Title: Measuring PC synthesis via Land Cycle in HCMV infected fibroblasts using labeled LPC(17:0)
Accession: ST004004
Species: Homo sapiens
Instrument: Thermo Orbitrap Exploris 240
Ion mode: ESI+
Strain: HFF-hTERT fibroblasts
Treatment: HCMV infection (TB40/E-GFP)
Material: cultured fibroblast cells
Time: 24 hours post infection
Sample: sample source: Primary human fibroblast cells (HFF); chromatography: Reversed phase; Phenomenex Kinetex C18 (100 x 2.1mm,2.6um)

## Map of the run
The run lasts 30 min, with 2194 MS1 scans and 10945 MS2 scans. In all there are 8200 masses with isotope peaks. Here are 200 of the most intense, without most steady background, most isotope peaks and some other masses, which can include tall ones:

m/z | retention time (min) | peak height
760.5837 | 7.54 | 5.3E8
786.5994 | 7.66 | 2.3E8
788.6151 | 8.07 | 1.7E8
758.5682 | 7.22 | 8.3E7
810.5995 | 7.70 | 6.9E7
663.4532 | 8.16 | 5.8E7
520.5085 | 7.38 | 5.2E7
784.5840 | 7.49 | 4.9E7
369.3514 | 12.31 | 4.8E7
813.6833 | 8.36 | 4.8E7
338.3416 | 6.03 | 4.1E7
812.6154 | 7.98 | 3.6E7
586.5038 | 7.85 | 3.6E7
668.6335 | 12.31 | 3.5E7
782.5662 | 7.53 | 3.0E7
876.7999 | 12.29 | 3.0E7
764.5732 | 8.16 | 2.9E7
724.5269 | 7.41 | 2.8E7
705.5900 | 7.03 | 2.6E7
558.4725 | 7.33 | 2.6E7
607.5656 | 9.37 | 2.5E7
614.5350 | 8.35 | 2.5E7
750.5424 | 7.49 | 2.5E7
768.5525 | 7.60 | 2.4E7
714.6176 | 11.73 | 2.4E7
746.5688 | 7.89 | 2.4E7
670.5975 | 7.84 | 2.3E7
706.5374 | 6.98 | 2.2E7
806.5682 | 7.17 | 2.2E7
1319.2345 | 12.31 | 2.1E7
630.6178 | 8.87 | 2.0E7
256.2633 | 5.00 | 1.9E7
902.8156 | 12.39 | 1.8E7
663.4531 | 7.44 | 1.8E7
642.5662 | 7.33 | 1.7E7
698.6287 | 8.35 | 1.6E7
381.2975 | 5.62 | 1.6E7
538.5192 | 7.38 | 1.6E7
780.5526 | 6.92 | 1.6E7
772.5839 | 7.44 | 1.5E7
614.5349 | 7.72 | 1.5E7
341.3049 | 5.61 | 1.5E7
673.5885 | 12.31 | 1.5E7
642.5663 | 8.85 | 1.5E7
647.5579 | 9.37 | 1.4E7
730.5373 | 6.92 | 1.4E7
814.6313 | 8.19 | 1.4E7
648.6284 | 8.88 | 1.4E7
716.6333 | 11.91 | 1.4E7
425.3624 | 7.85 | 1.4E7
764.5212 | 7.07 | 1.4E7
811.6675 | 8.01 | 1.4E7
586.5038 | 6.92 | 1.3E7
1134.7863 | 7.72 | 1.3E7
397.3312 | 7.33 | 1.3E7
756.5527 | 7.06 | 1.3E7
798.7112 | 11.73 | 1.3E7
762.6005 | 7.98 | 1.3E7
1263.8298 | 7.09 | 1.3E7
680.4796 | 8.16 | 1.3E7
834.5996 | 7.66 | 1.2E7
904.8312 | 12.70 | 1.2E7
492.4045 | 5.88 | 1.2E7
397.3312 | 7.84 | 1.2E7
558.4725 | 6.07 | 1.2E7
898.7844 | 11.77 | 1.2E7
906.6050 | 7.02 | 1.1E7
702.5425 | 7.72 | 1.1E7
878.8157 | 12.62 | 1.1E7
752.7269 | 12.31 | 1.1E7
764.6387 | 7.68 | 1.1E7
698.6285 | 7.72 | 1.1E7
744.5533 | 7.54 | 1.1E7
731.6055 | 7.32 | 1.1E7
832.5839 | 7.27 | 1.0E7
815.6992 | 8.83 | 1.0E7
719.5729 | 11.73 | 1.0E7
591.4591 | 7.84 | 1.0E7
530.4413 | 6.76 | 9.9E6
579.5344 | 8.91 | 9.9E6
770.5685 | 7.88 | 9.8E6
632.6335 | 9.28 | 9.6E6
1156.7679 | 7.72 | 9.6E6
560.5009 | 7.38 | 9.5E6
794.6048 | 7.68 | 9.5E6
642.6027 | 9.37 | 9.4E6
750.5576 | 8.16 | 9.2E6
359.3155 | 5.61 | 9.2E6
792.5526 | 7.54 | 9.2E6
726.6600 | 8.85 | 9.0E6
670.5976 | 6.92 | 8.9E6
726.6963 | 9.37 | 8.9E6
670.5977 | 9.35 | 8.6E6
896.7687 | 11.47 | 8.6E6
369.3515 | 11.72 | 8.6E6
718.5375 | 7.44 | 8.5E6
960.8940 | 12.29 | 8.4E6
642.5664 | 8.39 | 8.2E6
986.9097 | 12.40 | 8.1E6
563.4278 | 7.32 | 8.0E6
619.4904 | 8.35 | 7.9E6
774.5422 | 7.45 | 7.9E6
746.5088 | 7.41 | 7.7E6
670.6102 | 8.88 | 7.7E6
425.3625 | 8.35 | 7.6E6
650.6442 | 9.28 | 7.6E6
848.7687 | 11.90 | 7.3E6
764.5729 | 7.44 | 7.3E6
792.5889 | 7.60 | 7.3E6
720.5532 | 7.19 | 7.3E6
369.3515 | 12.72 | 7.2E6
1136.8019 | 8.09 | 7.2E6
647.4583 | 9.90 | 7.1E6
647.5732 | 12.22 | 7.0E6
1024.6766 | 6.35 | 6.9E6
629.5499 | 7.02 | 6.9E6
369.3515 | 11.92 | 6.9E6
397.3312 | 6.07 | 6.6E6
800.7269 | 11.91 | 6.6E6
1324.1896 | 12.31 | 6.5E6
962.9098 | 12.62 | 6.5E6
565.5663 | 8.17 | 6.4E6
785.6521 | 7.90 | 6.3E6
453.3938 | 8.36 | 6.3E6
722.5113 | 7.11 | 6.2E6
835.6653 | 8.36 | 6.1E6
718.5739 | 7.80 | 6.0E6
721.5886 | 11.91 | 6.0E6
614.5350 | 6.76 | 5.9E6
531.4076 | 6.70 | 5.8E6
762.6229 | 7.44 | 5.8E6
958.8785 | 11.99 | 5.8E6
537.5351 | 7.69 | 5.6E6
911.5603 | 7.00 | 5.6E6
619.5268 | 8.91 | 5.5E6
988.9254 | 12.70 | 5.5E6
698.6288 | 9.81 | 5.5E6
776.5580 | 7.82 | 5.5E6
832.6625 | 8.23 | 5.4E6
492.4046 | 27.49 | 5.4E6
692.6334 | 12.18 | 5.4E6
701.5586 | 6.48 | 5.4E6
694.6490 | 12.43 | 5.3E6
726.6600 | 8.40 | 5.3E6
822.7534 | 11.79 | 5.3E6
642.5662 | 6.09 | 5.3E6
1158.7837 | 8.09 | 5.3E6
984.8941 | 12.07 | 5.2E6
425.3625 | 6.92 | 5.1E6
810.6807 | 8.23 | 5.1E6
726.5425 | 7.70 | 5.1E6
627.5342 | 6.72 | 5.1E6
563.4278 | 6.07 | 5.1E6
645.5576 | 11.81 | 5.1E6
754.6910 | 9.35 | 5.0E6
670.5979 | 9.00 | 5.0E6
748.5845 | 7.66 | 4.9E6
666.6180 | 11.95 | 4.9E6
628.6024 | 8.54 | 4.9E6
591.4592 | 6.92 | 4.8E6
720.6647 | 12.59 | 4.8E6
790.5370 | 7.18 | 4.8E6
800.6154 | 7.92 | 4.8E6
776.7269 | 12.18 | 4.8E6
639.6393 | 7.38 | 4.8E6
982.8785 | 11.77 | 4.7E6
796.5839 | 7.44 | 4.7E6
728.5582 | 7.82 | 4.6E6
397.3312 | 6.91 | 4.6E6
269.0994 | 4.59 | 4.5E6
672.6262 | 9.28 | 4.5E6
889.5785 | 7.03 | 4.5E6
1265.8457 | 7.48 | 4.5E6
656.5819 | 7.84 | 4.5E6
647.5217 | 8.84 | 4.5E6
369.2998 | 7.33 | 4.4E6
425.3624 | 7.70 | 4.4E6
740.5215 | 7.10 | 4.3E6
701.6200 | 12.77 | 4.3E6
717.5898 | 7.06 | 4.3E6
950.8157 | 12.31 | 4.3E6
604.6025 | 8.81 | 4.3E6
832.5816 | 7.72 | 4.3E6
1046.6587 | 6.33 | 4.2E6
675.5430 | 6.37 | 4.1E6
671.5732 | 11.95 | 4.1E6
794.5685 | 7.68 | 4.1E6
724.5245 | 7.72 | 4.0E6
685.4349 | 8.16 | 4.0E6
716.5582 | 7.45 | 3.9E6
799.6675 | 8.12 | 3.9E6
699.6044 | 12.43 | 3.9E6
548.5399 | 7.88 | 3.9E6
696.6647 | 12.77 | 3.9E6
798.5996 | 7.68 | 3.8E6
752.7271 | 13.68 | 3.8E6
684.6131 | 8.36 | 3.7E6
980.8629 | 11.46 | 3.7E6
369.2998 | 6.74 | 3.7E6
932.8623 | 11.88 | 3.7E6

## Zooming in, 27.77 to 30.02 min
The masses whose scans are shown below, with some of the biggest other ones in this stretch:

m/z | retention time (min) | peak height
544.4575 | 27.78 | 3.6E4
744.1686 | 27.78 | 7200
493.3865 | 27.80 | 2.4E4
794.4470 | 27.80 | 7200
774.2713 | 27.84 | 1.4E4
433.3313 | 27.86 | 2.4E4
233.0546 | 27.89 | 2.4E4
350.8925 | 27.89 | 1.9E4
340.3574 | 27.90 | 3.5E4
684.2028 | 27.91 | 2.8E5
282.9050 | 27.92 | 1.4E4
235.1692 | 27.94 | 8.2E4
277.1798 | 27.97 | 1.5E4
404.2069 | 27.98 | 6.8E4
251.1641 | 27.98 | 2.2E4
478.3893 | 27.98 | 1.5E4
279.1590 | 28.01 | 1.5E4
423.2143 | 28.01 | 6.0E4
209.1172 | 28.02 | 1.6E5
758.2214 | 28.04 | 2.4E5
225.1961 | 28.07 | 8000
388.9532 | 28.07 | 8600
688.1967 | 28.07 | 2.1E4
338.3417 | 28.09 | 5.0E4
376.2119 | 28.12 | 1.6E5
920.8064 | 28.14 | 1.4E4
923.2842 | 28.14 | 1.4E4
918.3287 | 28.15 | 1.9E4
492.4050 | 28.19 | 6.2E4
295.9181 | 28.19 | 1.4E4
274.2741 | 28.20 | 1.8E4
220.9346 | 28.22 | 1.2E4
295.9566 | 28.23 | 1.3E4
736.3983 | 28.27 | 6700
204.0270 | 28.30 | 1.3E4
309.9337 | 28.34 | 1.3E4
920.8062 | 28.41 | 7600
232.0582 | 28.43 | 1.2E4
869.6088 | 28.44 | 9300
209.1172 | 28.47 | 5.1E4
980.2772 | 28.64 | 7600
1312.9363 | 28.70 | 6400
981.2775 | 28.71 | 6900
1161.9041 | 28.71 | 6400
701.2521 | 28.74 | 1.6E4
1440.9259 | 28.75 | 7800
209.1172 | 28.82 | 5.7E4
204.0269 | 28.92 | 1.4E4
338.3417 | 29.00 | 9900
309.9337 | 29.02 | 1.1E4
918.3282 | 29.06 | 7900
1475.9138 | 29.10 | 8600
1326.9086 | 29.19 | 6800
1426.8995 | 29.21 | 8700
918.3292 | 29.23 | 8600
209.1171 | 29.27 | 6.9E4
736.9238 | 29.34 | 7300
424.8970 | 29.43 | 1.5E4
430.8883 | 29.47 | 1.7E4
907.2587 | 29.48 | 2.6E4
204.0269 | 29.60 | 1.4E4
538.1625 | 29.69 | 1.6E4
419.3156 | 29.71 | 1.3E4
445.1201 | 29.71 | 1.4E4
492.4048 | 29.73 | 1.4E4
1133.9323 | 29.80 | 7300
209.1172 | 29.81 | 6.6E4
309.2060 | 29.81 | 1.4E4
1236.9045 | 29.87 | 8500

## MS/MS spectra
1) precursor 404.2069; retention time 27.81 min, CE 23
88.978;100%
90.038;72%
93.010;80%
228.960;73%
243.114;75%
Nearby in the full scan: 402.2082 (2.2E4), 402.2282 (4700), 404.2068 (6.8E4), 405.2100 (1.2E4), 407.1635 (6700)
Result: Best ion formula, uncertain: C22H30NO6+. A better scan would help confirm this. Some main peaks are unassigned, so the spectrum may be mixed.

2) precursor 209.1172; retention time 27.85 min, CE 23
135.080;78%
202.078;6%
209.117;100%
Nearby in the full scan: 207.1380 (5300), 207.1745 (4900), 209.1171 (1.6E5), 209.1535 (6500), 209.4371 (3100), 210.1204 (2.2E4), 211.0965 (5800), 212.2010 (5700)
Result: Ion C12H17O3+, likely [M+H]+ of C12H16O3; structure open. Confidence 0.80.
Peak assignments: 209.117 = precursor; 135.080 = C9H11O+ (loss of C3H6O2)

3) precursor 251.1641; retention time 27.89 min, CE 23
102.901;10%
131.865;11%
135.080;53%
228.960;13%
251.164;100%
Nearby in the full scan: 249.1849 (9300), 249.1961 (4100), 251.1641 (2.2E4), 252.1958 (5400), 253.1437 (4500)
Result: Best ion formula, uncertain: C15H23O3+. Confidence 0.89.
Peak assignments: 251.164 = precursor; 135.080 = C9H11O+ (loss of C6H12O2)

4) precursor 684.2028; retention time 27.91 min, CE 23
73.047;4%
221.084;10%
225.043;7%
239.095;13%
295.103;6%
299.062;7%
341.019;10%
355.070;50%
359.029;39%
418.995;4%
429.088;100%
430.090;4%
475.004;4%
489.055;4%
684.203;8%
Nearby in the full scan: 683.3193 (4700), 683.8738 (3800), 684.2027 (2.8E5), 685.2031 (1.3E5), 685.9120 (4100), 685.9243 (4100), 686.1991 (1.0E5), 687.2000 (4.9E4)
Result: Likely siloxane background ion. Confidence 0.95.

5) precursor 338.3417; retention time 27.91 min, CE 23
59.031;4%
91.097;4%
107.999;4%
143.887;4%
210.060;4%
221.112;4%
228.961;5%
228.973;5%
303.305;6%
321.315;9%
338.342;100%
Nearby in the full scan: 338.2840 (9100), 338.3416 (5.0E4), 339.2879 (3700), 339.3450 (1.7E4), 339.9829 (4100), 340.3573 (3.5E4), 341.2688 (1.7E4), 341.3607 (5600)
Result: Composition C22H44NO+; not identified further.

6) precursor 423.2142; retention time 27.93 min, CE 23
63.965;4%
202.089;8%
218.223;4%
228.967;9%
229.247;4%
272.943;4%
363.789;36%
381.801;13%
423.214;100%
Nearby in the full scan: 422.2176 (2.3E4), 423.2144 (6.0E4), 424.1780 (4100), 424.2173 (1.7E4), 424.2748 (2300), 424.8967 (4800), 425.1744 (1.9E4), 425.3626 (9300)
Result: Best ion formula, uncertain: C24H32NaO5+. This ion alone may not settle the call.

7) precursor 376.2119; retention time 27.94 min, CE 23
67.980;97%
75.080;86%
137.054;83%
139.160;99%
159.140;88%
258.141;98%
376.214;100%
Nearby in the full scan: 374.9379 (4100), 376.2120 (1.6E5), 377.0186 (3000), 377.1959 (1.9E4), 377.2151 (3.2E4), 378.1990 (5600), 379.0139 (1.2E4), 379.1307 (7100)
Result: Best ion formula, uncertain: C21H30NO5+. A better scan would help confirm this. Some main peaks are unassigned, so the spectrum may be mixed.

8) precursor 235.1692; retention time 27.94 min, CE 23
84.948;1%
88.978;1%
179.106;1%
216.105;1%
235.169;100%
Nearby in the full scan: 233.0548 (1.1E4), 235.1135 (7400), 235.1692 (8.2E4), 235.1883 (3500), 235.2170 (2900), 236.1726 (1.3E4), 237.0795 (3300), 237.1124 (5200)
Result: Best ion formula, uncertain: C15H23O2+.

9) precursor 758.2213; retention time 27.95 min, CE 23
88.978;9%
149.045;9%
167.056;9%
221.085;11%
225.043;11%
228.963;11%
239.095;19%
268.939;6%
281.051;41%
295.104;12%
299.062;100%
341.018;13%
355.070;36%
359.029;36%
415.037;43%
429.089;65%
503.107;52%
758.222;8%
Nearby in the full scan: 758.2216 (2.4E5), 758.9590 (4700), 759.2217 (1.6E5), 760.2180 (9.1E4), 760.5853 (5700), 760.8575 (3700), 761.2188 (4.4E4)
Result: No confident match or formula.

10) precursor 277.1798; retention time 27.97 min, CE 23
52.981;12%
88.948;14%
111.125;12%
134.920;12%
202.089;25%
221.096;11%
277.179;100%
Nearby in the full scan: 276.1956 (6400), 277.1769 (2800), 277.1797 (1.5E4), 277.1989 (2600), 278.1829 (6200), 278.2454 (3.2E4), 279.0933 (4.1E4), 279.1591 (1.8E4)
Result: Best ion formula, uncertain: C17H25O3+. A better scan would help confirm this.

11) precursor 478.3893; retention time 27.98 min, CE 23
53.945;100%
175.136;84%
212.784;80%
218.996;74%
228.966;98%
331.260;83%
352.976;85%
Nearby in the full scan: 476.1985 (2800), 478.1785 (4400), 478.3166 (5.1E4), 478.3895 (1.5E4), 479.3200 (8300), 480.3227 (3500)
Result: Best ion formula, uncertain: C29H52NO4+. A better scan would help confirm this. Some main peaks are unassigned, so the spectrum may be mixed. The spectrum may be mixed.

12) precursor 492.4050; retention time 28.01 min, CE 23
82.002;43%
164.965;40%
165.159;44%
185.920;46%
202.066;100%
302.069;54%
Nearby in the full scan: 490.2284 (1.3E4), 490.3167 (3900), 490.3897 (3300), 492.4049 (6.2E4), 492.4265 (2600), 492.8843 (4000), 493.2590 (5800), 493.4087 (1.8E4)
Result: Best ion formula, uncertain: C30H54NO4+. A better scan would help confirm this. Some main peaks are unassigned, so the spectrum may be mixed.

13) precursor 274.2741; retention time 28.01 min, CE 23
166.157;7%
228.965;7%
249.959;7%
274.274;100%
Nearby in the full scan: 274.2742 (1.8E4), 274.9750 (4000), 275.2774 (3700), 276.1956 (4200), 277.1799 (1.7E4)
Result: Best ion formula, uncertain: C16H36NO2+.

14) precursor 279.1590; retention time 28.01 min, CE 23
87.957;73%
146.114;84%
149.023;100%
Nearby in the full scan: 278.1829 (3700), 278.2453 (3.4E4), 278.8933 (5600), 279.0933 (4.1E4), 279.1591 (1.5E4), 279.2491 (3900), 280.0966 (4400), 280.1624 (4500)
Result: Ion C16H23O4+, likely [M+H]+ of C16H22O4; structure open. The spectrum may be mixed.

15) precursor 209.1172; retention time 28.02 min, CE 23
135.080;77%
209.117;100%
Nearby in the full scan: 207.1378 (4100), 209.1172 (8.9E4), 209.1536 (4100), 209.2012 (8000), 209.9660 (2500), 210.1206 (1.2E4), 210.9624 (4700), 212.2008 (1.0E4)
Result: Composition C12H17O3+; not identified further. Confidence 0.97.
Peak assignments: 209.117 = precursor; 135.080 = C9H11O+ (loss of C3H6O2)

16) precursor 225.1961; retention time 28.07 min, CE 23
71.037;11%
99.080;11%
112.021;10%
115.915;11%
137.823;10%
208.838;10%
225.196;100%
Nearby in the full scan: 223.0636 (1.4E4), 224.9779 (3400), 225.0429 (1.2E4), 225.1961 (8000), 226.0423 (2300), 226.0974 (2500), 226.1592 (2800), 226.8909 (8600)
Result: Best ion formula, uncertain: C13H25N2O+. The spectrum may be mixed.

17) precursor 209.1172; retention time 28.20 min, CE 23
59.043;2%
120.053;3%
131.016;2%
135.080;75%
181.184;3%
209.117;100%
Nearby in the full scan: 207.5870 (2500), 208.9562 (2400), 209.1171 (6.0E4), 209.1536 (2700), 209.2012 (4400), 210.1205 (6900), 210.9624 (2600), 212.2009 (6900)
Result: Composition C12H17O3+; not identified further. Confidence 0.98.
Peak assignments: 209.117 = precursor; 135.080 = C9H11O+ (loss of C3H6O2)

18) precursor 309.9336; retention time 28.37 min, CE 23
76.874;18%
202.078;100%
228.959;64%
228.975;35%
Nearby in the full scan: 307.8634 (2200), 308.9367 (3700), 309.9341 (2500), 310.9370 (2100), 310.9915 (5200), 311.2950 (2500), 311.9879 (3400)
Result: Likely inorganic or metal-containing ion. Confidence 0.65.

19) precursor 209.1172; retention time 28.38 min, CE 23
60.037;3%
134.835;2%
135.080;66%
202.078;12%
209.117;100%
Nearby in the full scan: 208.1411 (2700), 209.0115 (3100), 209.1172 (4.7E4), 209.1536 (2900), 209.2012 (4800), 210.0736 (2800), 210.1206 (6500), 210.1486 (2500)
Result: Composition C12H17O3+; not identified further. Confidence 0.93.
Peak assignments: 209.117 = precursor; 135.080 = C9H11O+ (loss of C3H6O2)

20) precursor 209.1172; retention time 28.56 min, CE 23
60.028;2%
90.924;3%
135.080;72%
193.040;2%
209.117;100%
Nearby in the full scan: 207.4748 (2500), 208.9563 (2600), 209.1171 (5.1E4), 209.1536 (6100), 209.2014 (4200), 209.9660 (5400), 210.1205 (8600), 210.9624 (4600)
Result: Composition C12H17O3+; not identified further. Confidence 0.94.
Structure candidates for C12H16O3 [M+H]+, most likely first: ethyl 2-(4-methoxyphenyl)propanoate, CCOC(=O)C(C)c1ccc(OC)cc1: 12%; other: 88%
Peak assignments: 209.117 = precursor; 135.080 = C9H11O+ (loss of C3H6O2)

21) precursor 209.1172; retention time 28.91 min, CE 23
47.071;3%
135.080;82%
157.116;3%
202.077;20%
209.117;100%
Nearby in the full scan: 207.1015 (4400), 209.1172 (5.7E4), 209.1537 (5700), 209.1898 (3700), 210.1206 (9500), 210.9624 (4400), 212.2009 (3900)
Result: Composition C12H17O3+; not identified further. Confidence 0.93.
Peak assignments: 209.117 = precursor; 135.080 = C9H11O+ (loss of C3H6O2)

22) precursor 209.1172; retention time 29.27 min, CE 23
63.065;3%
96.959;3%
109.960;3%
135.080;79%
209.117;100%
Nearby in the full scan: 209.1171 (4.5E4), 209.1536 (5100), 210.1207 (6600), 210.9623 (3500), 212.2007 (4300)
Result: Composition C12H17O3+; not identified further. Confidence 0.93.
Structure candidates for C12H16O3 [M+H]+, most likely first: ethyl 2-(4-methoxyphenyl)propanoate, CCOC(=O)C(C)c1ccc(OC)cc1: 14%; other: 86%
Peak assignments: 209.117 = precursor; 135.080 = C9H11O+ (loss of C3H6O2)

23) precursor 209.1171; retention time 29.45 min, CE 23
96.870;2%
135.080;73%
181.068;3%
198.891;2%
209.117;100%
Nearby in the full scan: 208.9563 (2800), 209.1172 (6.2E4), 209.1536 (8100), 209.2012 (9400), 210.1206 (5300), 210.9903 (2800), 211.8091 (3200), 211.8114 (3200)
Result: Composition C12H17O3+; not identified further. Confidence 0.98.
Peak assignments: 209.117 = precursor; 135.080 = C9H11O+ (loss of C3H6O2)

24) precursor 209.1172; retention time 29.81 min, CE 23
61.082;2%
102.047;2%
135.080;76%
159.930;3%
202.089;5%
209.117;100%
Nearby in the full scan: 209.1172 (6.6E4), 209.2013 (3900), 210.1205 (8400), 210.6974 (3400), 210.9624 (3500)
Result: Composition C12H17O3+; not identified further. Confidence 0.98.
Peak assignments: 209.117 = precursor; 135.080 = C9H11O+ (loss of C3H6O2)

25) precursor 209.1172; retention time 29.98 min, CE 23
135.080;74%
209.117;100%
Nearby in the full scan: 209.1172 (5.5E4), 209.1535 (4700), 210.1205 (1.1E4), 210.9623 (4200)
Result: Composition C12H17O3+; not identified further. Confidence 0.98.
Peak assignments: 209.117 = precursor; 135.080 = C9H11O+ (loss of C3H6O2)

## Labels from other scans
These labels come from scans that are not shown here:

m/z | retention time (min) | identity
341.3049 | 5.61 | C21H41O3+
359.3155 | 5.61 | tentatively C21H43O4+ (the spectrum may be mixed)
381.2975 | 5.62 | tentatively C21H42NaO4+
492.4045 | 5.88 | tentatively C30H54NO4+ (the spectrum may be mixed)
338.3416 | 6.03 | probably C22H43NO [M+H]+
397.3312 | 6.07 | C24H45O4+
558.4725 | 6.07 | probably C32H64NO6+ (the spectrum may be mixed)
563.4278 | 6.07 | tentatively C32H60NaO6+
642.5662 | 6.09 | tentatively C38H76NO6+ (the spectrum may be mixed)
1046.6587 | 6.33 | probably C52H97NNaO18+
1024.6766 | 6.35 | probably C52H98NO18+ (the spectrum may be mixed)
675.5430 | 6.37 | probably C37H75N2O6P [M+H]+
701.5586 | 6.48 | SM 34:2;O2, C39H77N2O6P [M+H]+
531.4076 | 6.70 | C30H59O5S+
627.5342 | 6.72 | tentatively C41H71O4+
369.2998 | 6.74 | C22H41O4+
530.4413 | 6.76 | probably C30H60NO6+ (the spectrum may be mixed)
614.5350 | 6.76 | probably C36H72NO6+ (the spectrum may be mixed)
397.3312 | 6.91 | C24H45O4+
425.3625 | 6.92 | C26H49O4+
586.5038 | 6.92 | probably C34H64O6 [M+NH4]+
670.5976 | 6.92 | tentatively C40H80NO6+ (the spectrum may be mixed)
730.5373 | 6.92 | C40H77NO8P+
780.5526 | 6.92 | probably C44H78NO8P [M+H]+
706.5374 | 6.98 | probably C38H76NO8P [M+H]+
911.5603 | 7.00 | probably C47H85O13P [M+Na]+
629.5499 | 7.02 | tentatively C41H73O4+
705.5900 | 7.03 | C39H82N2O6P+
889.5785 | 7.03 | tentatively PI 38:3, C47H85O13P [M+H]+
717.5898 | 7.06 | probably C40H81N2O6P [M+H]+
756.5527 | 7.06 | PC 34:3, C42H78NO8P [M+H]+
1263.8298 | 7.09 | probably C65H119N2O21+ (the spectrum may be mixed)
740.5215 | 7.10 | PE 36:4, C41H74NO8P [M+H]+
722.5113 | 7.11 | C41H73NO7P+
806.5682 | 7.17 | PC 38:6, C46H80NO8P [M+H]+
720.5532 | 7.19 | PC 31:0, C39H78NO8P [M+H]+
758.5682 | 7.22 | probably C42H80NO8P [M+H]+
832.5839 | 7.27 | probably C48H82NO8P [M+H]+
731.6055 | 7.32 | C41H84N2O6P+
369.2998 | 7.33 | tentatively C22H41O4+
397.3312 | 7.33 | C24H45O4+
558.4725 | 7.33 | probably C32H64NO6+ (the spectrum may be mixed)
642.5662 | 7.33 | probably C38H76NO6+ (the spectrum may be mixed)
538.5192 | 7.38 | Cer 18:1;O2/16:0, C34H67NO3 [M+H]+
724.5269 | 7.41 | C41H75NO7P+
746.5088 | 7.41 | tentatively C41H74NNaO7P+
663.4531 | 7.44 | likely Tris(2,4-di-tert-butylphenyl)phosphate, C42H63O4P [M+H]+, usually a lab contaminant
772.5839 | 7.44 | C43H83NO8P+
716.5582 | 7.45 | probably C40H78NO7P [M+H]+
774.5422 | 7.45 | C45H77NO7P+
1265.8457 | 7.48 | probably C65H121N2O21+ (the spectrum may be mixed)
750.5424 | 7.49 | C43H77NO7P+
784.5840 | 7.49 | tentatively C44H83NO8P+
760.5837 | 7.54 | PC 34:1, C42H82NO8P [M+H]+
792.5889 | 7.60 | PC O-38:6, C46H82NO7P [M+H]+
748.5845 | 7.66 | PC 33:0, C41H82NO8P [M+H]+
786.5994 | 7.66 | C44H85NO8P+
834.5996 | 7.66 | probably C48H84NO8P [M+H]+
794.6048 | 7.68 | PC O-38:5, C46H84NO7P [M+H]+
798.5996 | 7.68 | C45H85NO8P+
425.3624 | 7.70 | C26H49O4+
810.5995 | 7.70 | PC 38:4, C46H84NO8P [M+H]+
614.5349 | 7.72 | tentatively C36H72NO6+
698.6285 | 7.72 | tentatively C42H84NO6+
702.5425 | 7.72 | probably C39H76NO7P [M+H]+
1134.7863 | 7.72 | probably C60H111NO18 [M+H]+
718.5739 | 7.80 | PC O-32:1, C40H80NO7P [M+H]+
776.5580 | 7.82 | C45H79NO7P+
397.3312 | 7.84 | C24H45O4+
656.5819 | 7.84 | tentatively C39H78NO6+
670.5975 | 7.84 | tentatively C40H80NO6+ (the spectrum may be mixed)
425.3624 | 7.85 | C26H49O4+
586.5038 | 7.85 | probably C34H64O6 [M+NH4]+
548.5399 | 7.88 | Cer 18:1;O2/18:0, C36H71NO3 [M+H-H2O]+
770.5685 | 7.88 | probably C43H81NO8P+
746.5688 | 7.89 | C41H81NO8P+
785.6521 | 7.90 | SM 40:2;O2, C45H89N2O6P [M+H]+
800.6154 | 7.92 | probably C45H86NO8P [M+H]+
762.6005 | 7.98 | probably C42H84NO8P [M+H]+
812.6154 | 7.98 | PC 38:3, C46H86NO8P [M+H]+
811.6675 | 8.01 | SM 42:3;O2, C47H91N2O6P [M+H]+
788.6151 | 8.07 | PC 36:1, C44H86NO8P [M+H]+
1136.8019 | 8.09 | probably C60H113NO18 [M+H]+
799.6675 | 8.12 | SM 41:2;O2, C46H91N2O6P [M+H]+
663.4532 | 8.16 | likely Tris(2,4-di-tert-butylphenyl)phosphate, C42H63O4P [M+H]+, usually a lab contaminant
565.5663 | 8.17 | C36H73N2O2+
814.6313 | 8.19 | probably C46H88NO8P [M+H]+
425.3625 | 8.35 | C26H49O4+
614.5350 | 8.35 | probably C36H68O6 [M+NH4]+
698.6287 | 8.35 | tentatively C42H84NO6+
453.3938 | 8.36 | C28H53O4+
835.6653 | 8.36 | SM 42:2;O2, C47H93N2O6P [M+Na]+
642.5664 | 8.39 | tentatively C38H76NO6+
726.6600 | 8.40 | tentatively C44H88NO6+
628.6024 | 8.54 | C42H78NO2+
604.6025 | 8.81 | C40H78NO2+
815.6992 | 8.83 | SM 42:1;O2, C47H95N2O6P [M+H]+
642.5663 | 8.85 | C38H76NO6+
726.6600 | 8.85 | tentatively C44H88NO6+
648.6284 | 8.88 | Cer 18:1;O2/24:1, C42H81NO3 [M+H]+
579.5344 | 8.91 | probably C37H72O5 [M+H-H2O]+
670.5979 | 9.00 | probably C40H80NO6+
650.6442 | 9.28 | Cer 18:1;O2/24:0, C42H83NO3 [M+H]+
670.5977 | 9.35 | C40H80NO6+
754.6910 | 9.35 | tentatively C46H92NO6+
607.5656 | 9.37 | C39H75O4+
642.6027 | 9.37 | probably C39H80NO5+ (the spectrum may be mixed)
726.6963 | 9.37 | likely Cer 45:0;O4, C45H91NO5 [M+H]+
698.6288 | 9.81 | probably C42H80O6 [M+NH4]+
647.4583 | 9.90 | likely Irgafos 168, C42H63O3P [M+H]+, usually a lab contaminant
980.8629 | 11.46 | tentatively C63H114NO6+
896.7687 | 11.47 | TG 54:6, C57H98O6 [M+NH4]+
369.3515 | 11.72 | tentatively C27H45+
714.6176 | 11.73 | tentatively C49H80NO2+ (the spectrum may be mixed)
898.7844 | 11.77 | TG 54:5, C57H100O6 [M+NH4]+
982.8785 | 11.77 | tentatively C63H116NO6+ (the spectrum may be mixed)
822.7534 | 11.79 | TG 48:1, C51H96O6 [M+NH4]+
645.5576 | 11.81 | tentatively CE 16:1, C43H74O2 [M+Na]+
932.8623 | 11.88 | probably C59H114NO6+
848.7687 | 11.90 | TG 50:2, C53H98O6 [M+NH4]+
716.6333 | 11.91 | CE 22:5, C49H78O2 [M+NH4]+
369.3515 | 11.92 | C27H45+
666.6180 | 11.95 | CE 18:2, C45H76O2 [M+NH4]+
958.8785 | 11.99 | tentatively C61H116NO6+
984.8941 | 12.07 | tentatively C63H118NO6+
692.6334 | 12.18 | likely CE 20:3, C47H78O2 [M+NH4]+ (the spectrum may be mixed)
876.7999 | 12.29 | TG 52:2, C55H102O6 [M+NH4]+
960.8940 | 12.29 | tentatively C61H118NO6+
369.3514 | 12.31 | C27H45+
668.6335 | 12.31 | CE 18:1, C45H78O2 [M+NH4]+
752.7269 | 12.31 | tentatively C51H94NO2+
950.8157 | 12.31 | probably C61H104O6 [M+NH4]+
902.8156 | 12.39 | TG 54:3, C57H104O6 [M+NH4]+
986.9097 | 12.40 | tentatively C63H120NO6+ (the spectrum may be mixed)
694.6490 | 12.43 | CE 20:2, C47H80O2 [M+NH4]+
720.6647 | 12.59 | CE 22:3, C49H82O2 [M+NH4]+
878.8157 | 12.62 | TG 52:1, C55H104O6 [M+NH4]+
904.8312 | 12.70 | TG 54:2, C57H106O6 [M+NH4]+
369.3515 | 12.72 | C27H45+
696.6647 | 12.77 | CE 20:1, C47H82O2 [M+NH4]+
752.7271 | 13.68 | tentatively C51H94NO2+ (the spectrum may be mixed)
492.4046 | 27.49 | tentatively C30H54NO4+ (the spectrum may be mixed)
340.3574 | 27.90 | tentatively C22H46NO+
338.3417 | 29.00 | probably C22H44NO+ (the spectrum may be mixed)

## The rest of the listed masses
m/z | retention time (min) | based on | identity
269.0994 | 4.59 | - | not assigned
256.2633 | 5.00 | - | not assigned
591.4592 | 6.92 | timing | probably [M+Na]+ of the molecule that gives 586.5038 (C34H64O6)
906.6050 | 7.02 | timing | probably [M+NH4]+ of the molecule that gives 889.5785 (tentatively PI 38:3)
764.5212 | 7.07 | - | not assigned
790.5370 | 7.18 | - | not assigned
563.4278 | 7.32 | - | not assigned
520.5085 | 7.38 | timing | probably [M+H-H2O]+ of the molecule that gives 538.5192 (Cer 18:1;O2/16:0)
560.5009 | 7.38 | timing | probably [M+Na]+ of the molecule that gives 538.5192 (Cer 18:1;O2/16:0)
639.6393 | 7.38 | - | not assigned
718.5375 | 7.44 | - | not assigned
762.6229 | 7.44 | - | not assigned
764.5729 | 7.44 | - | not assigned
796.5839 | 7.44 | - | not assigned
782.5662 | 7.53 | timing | probably [M+Na]+ of the molecule that gives 760.5837 (PC 34:1)
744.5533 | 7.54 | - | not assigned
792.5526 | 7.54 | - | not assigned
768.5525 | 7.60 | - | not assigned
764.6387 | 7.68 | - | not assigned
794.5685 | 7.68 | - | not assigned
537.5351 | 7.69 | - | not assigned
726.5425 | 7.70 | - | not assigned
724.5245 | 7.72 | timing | probably [M+Na]+ of the molecule that gives 702.5425 (C39H76NO7P)
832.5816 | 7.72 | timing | probably [M+Na]+ of the molecule that gives 810.5995 (PC 38:4)
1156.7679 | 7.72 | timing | probably [M+Na]+ of the molecule that gives 1134.7863 (C60H111NO18)
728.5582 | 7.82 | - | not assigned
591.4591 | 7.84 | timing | probably [M+Na]+ of the molecule that gives 586.5038 (C34H64O6)
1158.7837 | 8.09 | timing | probably [M+Na]+ of the molecule that gives 1136.8019 (C60H113NO18)
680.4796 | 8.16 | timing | probably [M+NH4]+ of the molecule that gives 663.4532 (likely Tris(2,4-di-tert-butylphenyl)phosphate), usually a lab contaminant
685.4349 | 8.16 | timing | probably [M+Na]+ of the molecule that gives 663.4532 (likely Tris(2,4-di-tert-butylphenyl)phosphate), usually a lab contaminant
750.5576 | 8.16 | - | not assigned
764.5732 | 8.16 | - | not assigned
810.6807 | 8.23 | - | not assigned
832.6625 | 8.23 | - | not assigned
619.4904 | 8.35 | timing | probably [M+Na]+ of the molecule that gives 614.5350 (C36H68O6)
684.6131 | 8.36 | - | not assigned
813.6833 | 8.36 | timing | probably [M+H]+ of the molecule that gives 835.6653 (SM 42:2;O2)
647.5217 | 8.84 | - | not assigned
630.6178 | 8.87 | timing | probably [M+H-H2O]+ of the molecule that gives 648.6284 (Cer 18:1;O2/24:1)
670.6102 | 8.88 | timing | probably [M+Na]+ of the molecule that gives 648.6284 (Cer 18:1;O2/24:1)
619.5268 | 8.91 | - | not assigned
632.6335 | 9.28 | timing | probably [M+H-H2O]+ of the molecule that gives 650.6442 (Cer 18:1;O2/24:0)
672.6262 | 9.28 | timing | probably [M+Na]+ of the molecule that gives 650.6442 (Cer 18:1;O2/24:0)
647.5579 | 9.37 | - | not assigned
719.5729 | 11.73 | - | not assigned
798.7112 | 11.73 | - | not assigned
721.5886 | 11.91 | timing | probably [M+Na]+ of the molecule that gives 716.6333 (CE 22:5)
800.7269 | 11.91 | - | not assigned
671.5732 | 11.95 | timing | probably [M+Na]+ of the molecule that gives 666.6180 (CE 18:2)
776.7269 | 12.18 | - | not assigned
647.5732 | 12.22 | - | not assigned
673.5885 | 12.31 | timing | probably [M+Na]+ of the molecule that gives 668.6335 (CE 18:1)
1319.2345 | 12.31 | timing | probably [2M+NH4]+ of the molecule that gives 668.6335 (CE 18:1)
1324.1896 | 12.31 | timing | probably [2M+Na]+ of the molecule that gives 668.6335 (CE 18:1)
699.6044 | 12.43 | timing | probably [M+Na]+ of the molecule that gives 694.6490 (CE 20:2)
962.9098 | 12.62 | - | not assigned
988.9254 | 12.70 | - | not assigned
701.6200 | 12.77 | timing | probably [M+Na]+ of the molecule that gives 696.6647 (CE 20:1)
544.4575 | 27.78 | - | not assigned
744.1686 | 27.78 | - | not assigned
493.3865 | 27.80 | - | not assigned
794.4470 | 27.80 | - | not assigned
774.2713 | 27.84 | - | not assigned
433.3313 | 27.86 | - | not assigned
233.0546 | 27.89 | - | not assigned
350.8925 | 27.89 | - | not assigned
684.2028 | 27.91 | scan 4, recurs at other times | probably a siloxane background ion (perhaps background, or a peak's tail)
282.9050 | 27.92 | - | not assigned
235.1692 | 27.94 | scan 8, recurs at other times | tentatively C15H23O2+ (perhaps background, or a peak's tail)
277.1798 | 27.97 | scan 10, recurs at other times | tentatively C17H25O3+ (perhaps background, or a peak's tail)
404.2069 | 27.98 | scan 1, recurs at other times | tentatively C22H30NO6+ (the spectrum may be mixed) (perhaps background, or a peak's tail)
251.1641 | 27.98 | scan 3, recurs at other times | tentatively C15H23O3+ (perhaps background, or a peak's tail)
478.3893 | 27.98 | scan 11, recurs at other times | tentatively C29H52NO4+ (the spectrum may be mixed) (perhaps background, or a peak's tail)
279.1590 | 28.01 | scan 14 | probably C16H22O4 [M+H]+ (the spectrum may be mixed)
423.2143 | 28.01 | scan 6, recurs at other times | tentatively C24H32NaO5+ (perhaps background, or a peak's tail)
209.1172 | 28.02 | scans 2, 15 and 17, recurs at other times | probably C12H16O3 [M+H]+ (perhaps background, or a peak's tail)
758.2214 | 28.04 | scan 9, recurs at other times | not assigned (perhaps background, or a peak's tail)
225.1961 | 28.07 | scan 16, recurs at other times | tentatively C13H25N2O+ (the spectrum may be mixed) (perhaps background, or a peak's tail)
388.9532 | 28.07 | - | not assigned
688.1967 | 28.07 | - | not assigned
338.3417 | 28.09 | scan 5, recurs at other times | probably C22H44NO+ (perhaps background, or a peak's tail)
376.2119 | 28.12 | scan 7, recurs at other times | tentatively C21H30NO5+ (the spectrum may be mixed) (perhaps background, or a peak's tail)
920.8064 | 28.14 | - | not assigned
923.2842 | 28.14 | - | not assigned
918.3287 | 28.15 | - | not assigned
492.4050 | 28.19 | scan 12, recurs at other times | tentatively C30H54NO4+ (the spectrum may be mixed) (perhaps background, or a peak's tail)
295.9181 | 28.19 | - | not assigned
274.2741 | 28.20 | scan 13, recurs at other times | tentatively C16H36NO2+ (perhaps background, or a peak's tail)
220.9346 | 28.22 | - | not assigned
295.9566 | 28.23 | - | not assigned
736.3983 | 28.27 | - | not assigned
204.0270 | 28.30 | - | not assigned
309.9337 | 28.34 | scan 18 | probably an inorganic or metal-containing ion
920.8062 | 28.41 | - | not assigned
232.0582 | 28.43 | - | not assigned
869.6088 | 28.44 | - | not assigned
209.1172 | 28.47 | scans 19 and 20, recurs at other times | C12H17O3+ (perhaps background, or a peak's tail)
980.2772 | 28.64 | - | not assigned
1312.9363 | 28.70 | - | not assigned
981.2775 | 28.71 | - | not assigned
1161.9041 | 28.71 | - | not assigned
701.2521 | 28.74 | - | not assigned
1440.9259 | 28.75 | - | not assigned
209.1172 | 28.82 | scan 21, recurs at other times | C12H17O3+ (perhaps background, or a peak's tail)
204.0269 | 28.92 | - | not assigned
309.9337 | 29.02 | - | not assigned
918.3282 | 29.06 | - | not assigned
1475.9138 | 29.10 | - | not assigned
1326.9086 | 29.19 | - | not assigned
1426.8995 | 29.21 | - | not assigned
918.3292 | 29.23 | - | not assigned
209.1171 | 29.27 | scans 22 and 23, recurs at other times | C12H17O3+ (perhaps background, or a peak's tail)
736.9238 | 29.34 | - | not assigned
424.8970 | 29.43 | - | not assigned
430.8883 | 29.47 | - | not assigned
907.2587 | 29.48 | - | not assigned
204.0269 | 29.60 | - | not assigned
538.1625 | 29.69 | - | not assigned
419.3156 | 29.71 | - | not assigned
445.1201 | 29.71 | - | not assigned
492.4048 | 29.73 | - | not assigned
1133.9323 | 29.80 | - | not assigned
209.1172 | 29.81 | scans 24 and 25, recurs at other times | C12H17O3+ (perhaps background, or a peak's tail)
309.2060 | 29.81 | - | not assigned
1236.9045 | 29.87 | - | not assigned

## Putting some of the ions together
- At 6.92 min, 2 masses probably come from one molecule, C34H64O6: 586.5038 [M+NH4]+ and 591.4592 [M+Na]+.
- At 7.03 min, 2 masses probably come from one molecule, tentatively PI 38:3 (C47H85O13P): 889.5785 [M+H]+ and 906.6050 [M+NH4]+.
- At 7.38 min, 3 masses probably come from one molecule, Cer 18:1;O2/16:0 (C34H67NO3): 538.5192 [M+H]+, 560.5009 [M+Na]+ and 520.5085 [M+H-H2O]+.
- At 7.54 min, 2 masses probably come from one molecule, PC 34:1 (C42H82NO8P): 760.5837 [M+H]+ and 782.5662 [M+Na]+.
- At 7.70 min, 2 masses probably come from one molecule, PC 38:4 (C46H84NO8P): 810.5995 [M+H]+ and 832.5816 [M+Na]+.
- At 7.72 min, 2 masses probably come from one molecule, C60H111NO18: 1134.7863 [M+H]+ and 1156.7679 [M+Na]+.
- At 7.72 min, 2 masses probably come from one molecule, C39H76NO7P: 702.5425 [M+H]+ and 724.5245 [M+Na]+.
- At 7.85 min, 2 masses probably come from one molecule, C34H64O6: 586.5038 [M+NH4]+ and 591.4591 [M+Na]+.
- At 8.09 min, 2 masses probably come from one molecule, C60H113NO18: 1136.8019 [M+H]+ and 1158.7837 [M+Na]+.
- At 8.16 min, 3 masses probably come from one molecule, likely Tris(2,4-di-tert-butylphenyl)phosphate (C42H63O4P), usually a lab contaminant: 663.4532 [M+H]+, 685.4349 [M+Na]+ and 680.4796 [M+NH4]+.
- At 8.35 min, 2 masses probably come from one molecule, C36H68O6: 614.5350 [M+NH4]+ and 619.4904 [M+Na]+.
- At 8.36 min, 2 masses probably come from one molecule, SM 42:2;O2 (C47H93N2O6P): 835.6653 [M+Na]+ and 813.6833 [M+H]+.
- At 8.88 min, 3 masses probably come from one molecule, Cer 18:1;O2/24:1 (C42H81NO3): 648.6284 [M+H]+, 670.6102 [M+Na]+ and 630.6178 [M+H-H2O]+.
- At 9.28 min, 3 masses probably come from one molecule, Cer 18:1;O2/24:0 (C42H83NO3): 650.6442 [M+H]+, 672.6262 [M+Na]+ and 632.6335 [M+H-H2O]+.
- At 11.91 min, 2 masses probably come from one molecule, CE 22:5 (C49H78O2): 716.6333 [M+NH4]+ and 721.5886 [M+Na]+.
- At 11.95 min, 2 masses probably come from one molecule, CE 18:2 (C45H76O2): 666.6180 [M+NH4]+ and 671.5732 [M+Na]+.
- At 12.31 min, 4 masses probably come from one molecule, CE 18:1 (C45H78O2): 668.6335 [M+NH4]+, 673.5885 [M+Na]+, 1324.1896 [2M+Na]+ and 1319.2345 [2M+NH4]+.
- At 12.43 min, 2 masses probably come from one molecule, CE 20:2 (C47H80O2): 694.6490 [M+NH4]+ and 699.6044 [M+Na]+.
- At 12.77 min, 2 masses probably come from one molecule, CE 20:1 (C47H82O2): 696.6647 [M+NH4]+ and 701.6200 [M+Na]+.